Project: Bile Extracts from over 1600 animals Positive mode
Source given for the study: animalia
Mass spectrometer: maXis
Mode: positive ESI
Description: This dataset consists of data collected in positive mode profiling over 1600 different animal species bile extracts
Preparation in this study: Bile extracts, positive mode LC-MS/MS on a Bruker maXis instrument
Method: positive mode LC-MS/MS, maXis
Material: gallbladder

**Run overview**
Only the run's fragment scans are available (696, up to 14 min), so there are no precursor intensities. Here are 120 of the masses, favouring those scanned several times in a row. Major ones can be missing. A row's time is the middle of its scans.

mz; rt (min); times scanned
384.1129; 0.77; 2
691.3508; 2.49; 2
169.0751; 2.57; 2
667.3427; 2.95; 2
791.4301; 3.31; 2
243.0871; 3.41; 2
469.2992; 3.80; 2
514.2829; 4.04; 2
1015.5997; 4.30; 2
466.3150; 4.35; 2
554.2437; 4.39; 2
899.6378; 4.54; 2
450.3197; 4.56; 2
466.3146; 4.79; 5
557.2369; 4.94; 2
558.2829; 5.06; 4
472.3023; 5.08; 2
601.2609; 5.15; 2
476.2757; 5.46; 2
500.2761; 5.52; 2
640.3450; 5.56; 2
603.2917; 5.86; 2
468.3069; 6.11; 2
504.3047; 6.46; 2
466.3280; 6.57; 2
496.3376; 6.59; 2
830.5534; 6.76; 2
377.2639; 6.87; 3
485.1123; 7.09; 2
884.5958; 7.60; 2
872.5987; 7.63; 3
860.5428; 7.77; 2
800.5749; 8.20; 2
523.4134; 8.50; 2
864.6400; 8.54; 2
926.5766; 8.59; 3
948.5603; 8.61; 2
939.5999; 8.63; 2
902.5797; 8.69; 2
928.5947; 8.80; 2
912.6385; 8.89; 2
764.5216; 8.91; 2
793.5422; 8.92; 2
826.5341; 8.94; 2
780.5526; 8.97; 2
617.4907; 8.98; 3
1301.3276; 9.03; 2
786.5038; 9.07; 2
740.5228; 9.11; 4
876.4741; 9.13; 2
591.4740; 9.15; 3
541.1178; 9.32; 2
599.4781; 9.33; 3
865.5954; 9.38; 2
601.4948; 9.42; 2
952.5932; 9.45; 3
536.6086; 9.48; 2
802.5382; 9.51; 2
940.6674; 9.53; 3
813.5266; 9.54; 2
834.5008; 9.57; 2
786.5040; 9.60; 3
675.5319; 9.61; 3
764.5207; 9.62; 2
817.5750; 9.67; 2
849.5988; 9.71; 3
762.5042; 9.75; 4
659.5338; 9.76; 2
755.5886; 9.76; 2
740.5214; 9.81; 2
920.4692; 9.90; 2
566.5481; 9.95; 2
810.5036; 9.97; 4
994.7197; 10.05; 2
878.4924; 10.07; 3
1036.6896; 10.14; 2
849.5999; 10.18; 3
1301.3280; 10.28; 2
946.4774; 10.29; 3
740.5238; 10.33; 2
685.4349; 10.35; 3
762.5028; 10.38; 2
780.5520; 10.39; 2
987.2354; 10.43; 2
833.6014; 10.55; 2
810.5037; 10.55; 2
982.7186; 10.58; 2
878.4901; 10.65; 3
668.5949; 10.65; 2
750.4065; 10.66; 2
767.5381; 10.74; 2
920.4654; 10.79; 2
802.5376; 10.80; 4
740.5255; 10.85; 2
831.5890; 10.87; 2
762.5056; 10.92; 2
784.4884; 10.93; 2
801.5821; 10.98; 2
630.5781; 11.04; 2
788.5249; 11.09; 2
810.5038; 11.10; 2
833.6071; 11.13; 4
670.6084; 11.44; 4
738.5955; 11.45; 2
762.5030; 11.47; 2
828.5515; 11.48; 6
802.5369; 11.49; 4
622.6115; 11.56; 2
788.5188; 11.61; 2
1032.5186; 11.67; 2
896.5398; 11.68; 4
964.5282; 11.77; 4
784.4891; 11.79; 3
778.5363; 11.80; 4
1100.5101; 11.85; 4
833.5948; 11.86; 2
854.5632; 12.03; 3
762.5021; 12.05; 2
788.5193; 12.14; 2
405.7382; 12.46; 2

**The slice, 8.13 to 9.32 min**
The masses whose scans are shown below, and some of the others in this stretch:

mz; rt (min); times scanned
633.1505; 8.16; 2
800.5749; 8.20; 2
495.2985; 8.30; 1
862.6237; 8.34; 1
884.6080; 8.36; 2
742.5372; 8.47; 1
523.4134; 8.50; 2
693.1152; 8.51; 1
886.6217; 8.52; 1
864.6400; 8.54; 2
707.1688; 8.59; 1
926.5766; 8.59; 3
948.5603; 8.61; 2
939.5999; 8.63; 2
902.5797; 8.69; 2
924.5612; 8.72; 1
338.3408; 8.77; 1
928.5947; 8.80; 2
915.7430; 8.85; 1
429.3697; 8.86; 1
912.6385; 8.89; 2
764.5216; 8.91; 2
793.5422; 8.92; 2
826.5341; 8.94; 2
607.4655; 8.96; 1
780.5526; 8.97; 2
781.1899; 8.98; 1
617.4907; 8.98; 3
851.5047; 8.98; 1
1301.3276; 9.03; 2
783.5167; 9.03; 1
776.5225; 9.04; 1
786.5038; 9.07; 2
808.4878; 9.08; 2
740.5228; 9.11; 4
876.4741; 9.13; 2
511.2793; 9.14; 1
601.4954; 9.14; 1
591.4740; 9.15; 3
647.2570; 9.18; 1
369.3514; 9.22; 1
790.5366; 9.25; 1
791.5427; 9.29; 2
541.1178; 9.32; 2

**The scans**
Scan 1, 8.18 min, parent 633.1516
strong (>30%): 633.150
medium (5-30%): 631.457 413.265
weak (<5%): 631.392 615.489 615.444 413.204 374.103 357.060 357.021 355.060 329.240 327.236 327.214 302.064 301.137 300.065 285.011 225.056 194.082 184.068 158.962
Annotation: Reads as siloxane background ion. A better scan would help confirm this.

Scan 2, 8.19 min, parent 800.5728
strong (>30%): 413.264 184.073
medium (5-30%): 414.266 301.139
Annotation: C44H83NO9P+; most likely C44H82NO9P as [M+H]+. No structure assigned. Class: Glycerophospholipids.

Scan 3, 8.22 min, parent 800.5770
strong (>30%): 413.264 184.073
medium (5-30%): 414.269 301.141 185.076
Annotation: C44H83NO9P+; most likely C44H82NO9P as [M+H]+. No structure assigned. Class: Glycerophospholipids.

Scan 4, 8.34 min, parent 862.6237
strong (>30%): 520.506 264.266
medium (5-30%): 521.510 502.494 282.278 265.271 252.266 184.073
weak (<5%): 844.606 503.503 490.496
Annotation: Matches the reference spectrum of Hex2Cer 18:1;O2/16:0: C46H87NO13, ion [M+H]+. Compound class: dihexosylceramide.
Peak formulas, by exact mass:
- 252.266 = C17H34N+
- 264.266 = C18H34N+
- 282.278 = C18H36NO+
- 490.496 = C33H64NO+
- 520.506 = C34H66NO2+

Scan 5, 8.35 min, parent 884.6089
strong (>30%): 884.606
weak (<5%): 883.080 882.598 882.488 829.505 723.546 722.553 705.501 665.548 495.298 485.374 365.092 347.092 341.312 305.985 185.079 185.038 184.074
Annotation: Elutes with scan 4, and together they fit one molecule, C46H87NO13, as [M+H]+ there and [M+Na]+ here. Without that clue: Fragments are those of a phosphatidylcholine. Mass fits PC 44:9, C52H86NO8P, as [M+H]+.

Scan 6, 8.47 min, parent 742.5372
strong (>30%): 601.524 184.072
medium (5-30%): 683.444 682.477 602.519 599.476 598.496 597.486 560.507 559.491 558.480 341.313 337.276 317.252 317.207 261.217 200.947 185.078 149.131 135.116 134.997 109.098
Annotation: Ion formula C41H77NO8P+; adduct and structure open. Class: Glycerophospholipids.
Peak formulas, by exact mass:
- 135.116 = C10H15+
- 149.131 = C11H17+
- 317.207 = C20H29O3+
- 599.476 = C35H68O5P+ loss of C6H9NO3
- 682.477 = C38H69NO7P+ loss of C3H8O

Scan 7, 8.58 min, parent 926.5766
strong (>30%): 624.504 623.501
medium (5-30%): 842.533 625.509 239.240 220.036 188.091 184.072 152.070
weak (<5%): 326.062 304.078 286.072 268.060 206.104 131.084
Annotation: [M+H]+ of C49H84NO13P; a weak lead is CCC=CCC=CCC=CCC=CCC=CCC=CCCC(=O)OC(COC(=O)CCCCCCCCCCCCCCC)COP(=O)(O)OCCNCC1(O)OCC(O)C(O)C1O or something close to it. Class: Glycerophospholipids.
Peak formulas, by exact mass:
- 152.070 = C8H10NO2+
- 188.091 = C8H14NO4+
- 206.104 = C8H16NO5+
- 286.072 = C15H12NO5+

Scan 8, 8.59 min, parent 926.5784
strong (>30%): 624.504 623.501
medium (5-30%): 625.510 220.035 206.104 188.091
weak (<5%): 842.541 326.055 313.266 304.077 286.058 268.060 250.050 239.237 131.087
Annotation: Ion formula probably C49H85NO13P+. A better scan would help confirm this.
Peak formulas, by exact mass:
- 188.091 = C8H14NO4+
- 206.104 = C8H16NO5+
- 220.035 = C7H11NO5P+
- 239.237 = C16H31O+
- 326.055 = C17H13NO4P+

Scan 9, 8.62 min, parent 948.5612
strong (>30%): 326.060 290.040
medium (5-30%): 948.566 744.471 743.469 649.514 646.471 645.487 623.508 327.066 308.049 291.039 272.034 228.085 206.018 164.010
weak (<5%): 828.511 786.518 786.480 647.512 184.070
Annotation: Appears at about the same time as scan 7, and the two masses fit one molecule, C49H84NO13P, as [M+H]+ there and [M+Na]+ here. [M+Na]+ of C49H84NO13P; a weak lead is CCC=CCC=CCC=CCC=CCC=CCC=CCCC(=O)OC(COC(=O)CCCCCCCCCCCCCCC)COP(=O)(O)OCCNCC1(O)OCC(O)C(O)C1O or something close to it. Class: Glycerophospholipids.
Chance of each structure for C49H84NO13P [M+Na]+:
- CCC=CCC=CCC=CCC=CCC=CCC=CCCC(=O)OC(COC(=O)CCCCCCCCCCCCCCC)COP(=O)(O)OCCNCC1(O)OCC(O)C(O)C1O (46%)
- CCCCCC=CCC=CCC=CCC=CCCCC(=O)OC(COC(=O)CCCCCCCC=CCC=CCCCCC)COP(=O)(O)OCCNCC1(O)OCC(O)C(O)C1O (7%)
- not listed (47%)
Peak formulas, by exact mass:
- 206.018 = C4H10NNaO5P+

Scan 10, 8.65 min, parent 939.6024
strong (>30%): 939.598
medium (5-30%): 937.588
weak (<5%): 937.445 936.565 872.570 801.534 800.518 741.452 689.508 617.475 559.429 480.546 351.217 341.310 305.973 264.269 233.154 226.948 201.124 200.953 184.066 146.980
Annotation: Ion formula probably C51H88O13P+. A better scan would help confirm this.
Peak formulas, by exact mass:
- 233.154 = C15H21O2+
- 351.217 = C20H31O5+
- 617.475 = C38H65O6+
- 689.508 = C38H74O8P+
- 741.452 = C36H70O13P+ loss of C15H18
- 939.598 = precursor

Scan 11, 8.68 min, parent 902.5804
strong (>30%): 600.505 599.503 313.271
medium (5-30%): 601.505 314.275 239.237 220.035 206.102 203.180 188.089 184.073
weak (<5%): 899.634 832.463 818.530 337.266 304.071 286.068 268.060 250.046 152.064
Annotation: [M+H]+ of C47H84NO13P; a weak lead is CCCCCC=CCC=CCC=CCC=CCCCC(=O)OC(COC(=O)CCCCCCCCCCCCCCC)COP(=O)(O)OCCNCC1(O)OCC(O)C(O)C1O or something close to it. Class: Glycerophospholipids.
Peak formulas, by exact mass:
- 203.180 = C15H23+
- 206.102 = C8H16NO5+
- 220.035 = C7H11NO5P+
- 239.237 = C16H31O+
- 313.271 = C19H37O3+
- 599.503 = C39H67O4+

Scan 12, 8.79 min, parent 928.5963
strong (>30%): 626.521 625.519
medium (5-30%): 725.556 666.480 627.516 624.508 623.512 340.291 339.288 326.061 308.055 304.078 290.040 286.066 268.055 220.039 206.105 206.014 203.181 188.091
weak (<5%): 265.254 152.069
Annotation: C49H87NO13P+; most likely C49H86NO13P as [M+H]+. No structure assigned. Class: Glycerophospholipids.
Peak formulas, by exact mass:
- 152.069 = C8H10NO2+
- 188.091 = C8H14NO4+
- 265.254 = C18H33O+
- 268.055 = C8H15NO7P+
- 290.040 = C10H13NO7P+
- 339.288 = C21H39O3+
- 627.516 = C37H71O7+

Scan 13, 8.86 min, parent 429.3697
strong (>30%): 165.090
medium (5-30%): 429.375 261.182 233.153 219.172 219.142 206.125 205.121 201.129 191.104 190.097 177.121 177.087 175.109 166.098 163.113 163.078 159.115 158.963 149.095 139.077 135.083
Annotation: Ion formula C29H49O2+; adduct and structure open. Class: Prenol lipids.
Peak formulas, by exact mass:
- 149.095 = C10H13O+
- 159.115 = C12H15+
- 163.113 = C11H15O+
- 165.090 = C10H13O2+
- 201.129 = C14H17O+
- 205.121 = C13H17O2+
- 219.172 = C15H23O+
- 233.153 = C15H21O2+ loss of C14H28
- 261.182 = C17H25O2+ loss of C12H24
- 429.375 = precursor

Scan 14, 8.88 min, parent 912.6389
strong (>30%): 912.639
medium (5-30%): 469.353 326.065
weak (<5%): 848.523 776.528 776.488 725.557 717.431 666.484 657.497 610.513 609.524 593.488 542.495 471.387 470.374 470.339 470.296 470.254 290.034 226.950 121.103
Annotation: Tentatively the lipid Hex2Cer 36:1;O2 (C48H91NO13, [M+Na]+). Another ion of the same compound would help confirm this.
Peak formulas, by exact mass:
- 290.034 = C6H12NO12+
- 609.524 = C39H70NaO3+
- 610.513 = C38H69NNaO3+
- 657.497 = C37H69O9+
- 717.431 = C35H66NaO13+ loss of C13H25N
- 912.639 = precursor

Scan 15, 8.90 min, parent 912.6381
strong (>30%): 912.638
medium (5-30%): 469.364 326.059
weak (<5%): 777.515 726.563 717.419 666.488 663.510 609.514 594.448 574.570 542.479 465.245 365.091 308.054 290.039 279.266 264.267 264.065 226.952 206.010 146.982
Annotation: Tentatively the lipid Hex2Cer 36:1;O2 (C48H91NO13, [M+Na]+). Another ion of the same compound would help confirm this.
Peak formulas, by exact mass:
- 542.479 = C32H64NO5+
- 912.638 = precursor

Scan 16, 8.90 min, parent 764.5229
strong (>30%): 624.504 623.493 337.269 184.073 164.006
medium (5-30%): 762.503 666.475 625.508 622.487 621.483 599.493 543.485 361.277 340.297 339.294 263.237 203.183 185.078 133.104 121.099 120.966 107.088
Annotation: Ion formula C43H75NO8P+; adduct and structure open. Class: Glycerophospholipids.
Peak formulas, by exact mass:
- 263.237 = C18H31O+
- 624.504 = C37H71NO4P+ loss of C6H4O4

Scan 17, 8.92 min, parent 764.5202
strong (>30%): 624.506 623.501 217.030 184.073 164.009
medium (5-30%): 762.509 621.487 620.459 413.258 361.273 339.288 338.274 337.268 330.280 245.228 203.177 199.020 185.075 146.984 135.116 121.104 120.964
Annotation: Ion formula C43H75NO8P+; adduct and structure open. Class: Glycerophospholipids.
Peak formulas, by exact mass:
- 135.116 = C10H15+
- 146.984 = C4H4O4P+
- 164.009 = C4H7NO4P+
- 203.177 = C15H23+
- 245.228 = C18H29+
- 330.280 = C22H36NO+
- 339.288 = C21H39O3+
- 361.273 = C23H37O3+
- 623.501 = C41H67O4+ loss of C2H8NO4P

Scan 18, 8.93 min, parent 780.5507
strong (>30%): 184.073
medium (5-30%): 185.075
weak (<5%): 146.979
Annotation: C44H79NO8P+; most likely C44H78NO8P as [M+H]+. No structure assigned. Class: Glycerophospholipids.

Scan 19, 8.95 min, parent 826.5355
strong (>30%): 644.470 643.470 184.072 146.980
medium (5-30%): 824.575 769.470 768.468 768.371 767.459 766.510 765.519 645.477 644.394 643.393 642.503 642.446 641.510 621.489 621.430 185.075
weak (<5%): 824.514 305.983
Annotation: Tentatively the lipid PC 40:9;O (C48H78NO9P, [M+H-H2O]+). A better scan would help confirm this.
Peak formulas, by exact mass:
- 766.510 = C46H73NO6P+ loss of C2H4O2
- 767.459 = C45H68O8P+ loss of C3H9N

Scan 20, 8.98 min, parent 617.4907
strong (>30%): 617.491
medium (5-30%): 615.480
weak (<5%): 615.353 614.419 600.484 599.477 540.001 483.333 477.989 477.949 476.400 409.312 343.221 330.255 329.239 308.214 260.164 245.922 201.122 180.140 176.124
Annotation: Ion formula probably C37H70KO4+. Another ion of the same compound would help confirm this.

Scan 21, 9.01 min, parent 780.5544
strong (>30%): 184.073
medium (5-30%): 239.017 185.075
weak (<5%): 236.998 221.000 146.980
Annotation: C44H79NO8P+; most likely C44H78NO8P as [M+H]+. No structure assigned. Class: Glycerophospholipids.

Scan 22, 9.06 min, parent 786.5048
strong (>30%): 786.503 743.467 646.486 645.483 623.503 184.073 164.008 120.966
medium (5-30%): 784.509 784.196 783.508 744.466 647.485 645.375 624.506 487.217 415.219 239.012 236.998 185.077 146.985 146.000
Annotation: Ion formula C43H74NNaO8P+; adduct and structure open. Class: Glycerophospholipids.
Peak formulas, by exact mass:
- 146.000 = C4H5NO3P+
- 146.985 = C4H4O4P+
- 164.008 = C2H8NNaO4P+
- 645.483 = C41H66NaO4+ loss of C2H8NO4P
- 743.467 = C41H69NaO8P+ loss of C2H5N
- 786.503 = precursor

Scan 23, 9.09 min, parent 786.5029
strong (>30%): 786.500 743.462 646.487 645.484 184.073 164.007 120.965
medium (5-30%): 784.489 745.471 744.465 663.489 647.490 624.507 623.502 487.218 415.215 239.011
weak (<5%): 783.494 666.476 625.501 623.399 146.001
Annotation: Ion formula C43H74NNaO8P+; adduct and structure open. Class: Glycerophospholipids.
Peak formulas, by exact mass:
- 146.001 = C4H5NO3P+
- 164.007 = C2H8NNaO4P+
- 487.218 = C25H37NaO6P+
- 743.462 = C41H69NaO8P+ loss of C2H5N
- 786.500 = precursor

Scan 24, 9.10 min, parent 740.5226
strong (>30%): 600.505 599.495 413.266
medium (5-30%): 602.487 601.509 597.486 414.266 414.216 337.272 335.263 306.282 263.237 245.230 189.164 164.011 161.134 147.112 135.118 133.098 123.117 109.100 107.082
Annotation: Lipid: PE 36:4 (C41H74NO8P, [M+H]+).
Peak formulas, by exact mass:
- 109.100 = C8H13+
- 123.117 = C9H15+
- 135.118 = C10H15+
- 189.164 = C14H21+
- 263.237 = C18H31O+
- 337.272 = C21H37O3+
- 413.266 = C19H42O7P+
- 600.505 = C35H71NO4P+ loss of C6H4O4
- 602.487 = C34H69NO5P+ loss of C7H6O3

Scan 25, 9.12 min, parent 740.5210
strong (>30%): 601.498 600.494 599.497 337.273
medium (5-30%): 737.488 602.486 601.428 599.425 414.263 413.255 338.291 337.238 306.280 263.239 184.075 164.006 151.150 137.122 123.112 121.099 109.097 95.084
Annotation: Ion formula C41H75NO8P+; adduct and structure open. Class: Glycerophospholipids.
Peak formulas, by exact mass:
- 95.084 = C7H11+
- 121.099 = C9H13+
- 306.280 = C20H36NO+
- 337.238 = C20H33O4+
- 337.273 = C21H37O3+
- 414.263 = C18H41NO7P+
- 602.486 = C34H69NO5P+ loss of C7H6O3

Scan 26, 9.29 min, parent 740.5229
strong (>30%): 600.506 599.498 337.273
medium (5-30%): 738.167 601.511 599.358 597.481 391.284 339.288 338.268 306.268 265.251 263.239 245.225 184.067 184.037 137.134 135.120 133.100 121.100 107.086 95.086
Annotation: Ion formula C41H75NO8P+; adduct and structure open. Class: Glycerophospholipids.
Peak formulas, by exact mass:
- 95.086 = C7H11+
- 107.086 = C8H11+
- 121.100 = C9H13+
- 133.100 = C10H13+
- 137.134 = C10H17+
- 245.225 = C18H29+
- 265.251 = C18H33O+
- 337.273 = C21H37O3+
- 338.268 = C20H36NO3+
- 339.288 = C21H39O3+
- 391.284 = C24H39O4+
- 599.498 = C39H67O4+ loss of C2H8NO4P
- 600.506 = C35H71NO4P+ loss of C6H4O4

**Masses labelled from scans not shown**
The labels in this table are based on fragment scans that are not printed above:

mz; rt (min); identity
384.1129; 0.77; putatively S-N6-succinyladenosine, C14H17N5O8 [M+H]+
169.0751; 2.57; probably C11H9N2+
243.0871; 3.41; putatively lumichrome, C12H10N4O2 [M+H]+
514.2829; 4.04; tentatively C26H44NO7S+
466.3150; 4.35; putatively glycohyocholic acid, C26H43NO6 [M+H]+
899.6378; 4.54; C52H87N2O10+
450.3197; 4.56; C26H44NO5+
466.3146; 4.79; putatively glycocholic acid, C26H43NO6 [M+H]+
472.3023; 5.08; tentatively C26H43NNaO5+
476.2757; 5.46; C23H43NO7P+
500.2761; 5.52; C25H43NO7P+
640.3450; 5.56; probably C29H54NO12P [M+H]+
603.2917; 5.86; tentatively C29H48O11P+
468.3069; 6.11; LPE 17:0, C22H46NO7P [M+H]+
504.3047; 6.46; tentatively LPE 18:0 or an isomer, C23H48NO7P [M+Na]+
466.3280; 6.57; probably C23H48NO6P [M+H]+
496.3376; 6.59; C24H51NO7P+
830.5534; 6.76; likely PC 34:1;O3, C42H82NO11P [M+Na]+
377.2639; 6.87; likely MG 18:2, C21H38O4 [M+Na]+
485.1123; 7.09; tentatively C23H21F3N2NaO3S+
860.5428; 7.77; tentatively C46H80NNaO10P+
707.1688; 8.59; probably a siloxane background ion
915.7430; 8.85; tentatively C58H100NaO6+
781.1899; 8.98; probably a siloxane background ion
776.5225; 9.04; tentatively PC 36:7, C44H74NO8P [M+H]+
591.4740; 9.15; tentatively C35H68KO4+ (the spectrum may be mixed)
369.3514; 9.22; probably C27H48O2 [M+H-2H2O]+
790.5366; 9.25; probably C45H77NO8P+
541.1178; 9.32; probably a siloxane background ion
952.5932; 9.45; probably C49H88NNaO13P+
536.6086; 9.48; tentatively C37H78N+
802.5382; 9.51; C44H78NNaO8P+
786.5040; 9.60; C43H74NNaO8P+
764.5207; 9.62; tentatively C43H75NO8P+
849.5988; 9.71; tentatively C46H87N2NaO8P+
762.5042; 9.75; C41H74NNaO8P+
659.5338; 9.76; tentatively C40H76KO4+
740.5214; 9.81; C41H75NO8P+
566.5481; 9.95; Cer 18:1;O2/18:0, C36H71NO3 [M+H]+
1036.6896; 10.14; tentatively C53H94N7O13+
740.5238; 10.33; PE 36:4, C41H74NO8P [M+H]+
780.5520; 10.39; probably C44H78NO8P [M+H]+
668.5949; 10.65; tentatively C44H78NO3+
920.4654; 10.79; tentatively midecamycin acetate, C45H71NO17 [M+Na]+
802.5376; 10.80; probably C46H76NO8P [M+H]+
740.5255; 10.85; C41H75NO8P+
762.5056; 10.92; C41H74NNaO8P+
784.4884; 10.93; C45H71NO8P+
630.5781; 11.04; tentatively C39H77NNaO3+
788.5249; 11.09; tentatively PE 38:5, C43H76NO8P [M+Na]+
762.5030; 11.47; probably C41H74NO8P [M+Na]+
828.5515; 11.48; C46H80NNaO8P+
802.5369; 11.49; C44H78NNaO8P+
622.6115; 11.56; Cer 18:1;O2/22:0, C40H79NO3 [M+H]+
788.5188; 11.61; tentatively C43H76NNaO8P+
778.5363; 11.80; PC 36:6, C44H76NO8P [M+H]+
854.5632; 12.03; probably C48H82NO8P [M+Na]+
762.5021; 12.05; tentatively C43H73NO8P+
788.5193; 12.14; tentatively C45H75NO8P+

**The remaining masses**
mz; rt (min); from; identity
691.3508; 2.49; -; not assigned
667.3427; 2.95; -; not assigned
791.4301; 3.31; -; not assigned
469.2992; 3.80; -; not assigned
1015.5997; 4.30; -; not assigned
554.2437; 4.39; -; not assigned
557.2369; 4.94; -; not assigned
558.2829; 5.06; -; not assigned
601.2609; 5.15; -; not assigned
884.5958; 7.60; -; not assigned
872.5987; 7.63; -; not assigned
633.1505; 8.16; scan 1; probably a siloxane background ion
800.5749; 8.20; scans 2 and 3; probably C44H82NO9P [M+H]+
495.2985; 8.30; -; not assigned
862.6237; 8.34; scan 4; putatively Hex2Cer 18:1;O2/16:0, C46H87NO13 [M+H]+
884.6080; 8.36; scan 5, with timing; PC 44:9, C52H86NO8P [M+H]+, though it may just be [M+Na]+ of the molecule that gives 862.6237 (putatively Hex2Cer 18:1;O2/16:0)
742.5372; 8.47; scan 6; C41H77NO8P+
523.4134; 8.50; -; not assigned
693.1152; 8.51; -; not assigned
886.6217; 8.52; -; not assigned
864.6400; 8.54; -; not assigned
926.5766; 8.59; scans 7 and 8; tentatively CCC=CCC=CCC=CCC=CCC=CCC=CCCC(=O)OC(COC(=O)CCCCCCCCCCCCCCC)COP(=O)(O)OCCNCC1(O)OCC(O)C(O)C1O or an isomer, C49H84NO13P [M+H]+
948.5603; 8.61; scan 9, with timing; probably [M+Na]+ of the molecule that gives 926.5766 (C49H84NO13P)
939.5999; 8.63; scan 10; tentatively C51H88O13P+
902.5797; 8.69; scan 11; tentatively CCCCCC=CCC=CCC=CCC=CCCCC(=O)OC(COC(=O)CCCCCCCCCCCCCCC)COP(=O)(O)OCCNCC1(O)OCC(O)C(O)C1O or an isomer, C47H84NO13P [M+H]+
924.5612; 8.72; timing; probably [M+Na]+ of the molecule that gives 902.5797 (C47H84NO13P)
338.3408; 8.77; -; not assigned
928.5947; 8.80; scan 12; probably C49H86NO13P [M+H]+
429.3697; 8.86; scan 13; C29H49O2+
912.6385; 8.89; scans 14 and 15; tentatively Hex2Cer 36:1;O2, C48H91NO13 [M+Na]+
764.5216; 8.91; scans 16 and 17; C43H75NO8P+
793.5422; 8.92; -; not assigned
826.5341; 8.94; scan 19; tentatively PC 40:9;O, C48H78NO9P [M+H-H2O]+
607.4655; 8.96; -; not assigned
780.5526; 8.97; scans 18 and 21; probably C44H78NO8P [M+H]+
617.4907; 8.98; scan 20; tentatively C37H70KO4+
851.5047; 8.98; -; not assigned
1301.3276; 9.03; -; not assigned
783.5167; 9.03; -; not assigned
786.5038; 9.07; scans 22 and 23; C43H74NNaO8P+
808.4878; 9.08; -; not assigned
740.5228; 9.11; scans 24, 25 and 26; PE 36:4, C41H74NO8P [M+H]+
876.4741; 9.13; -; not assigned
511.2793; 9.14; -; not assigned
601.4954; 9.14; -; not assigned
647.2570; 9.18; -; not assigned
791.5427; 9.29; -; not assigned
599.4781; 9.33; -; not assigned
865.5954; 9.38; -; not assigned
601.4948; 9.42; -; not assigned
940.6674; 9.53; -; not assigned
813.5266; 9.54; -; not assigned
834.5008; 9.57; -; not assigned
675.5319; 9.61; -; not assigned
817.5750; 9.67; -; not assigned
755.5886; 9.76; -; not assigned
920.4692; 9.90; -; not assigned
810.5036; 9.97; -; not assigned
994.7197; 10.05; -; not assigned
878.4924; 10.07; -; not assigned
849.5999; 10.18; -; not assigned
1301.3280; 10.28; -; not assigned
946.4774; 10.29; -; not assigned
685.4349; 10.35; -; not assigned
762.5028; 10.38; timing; probably [M+Na]+ of the molecule that gives 740.5238 (PE 36:4)
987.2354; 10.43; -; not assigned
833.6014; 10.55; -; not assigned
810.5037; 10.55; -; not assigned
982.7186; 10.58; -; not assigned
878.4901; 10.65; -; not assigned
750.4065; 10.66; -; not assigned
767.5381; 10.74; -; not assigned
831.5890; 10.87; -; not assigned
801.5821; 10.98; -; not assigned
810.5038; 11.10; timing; probably [M+2Na-H]+ of the molecule that gives 788.5249 (tentatively PE 38:5)
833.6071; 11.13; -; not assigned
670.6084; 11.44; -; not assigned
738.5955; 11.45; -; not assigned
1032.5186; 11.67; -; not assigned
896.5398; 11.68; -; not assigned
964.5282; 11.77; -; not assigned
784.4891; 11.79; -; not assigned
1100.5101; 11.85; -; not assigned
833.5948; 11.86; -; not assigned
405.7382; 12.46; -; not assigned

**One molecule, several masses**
- At 8.59 min, 2 masses probably come from one molecule, tentatively CCC=CCC=CCC=CCC=CCC=CCC=CCCC(=O)OC(COC(=O)CCCCCCCCCCCCCCC)COP(=O)(O)OCCNCC1(O)OCC(O)C(O)C1O or an isomer (C49H84NO13P): 926.5766 [M+H]+ and 948.5603 [M+Na]+.
- At 8.69 min, 2 masses probably come from one molecule, tentatively CCCCCC=CCC=CCC=CCC=CCCCC(=O)OC(COC(=O)CCCCCCCCCCCCCCC)COP(=O)(O)OCCNCC1(O)OCC(O)C(O)C1O or an isomer (C47H84NO13P): 902.5797 [M+H]+ and 924.5612 [M+Na]+.
- At 10.33 min, 2 masses probably come from one molecule, PE 36:4 (C41H74NO8P): 740.5238 [M+H]+ and 762.5028 [M+Na]+.
- At 11.09 min, 2 masses probably come from one molecule, tentatively PE 38:5 (C43H76NO8P): 788.5249 [M+Na]+ and 810.5038 [M+2Na-H]+.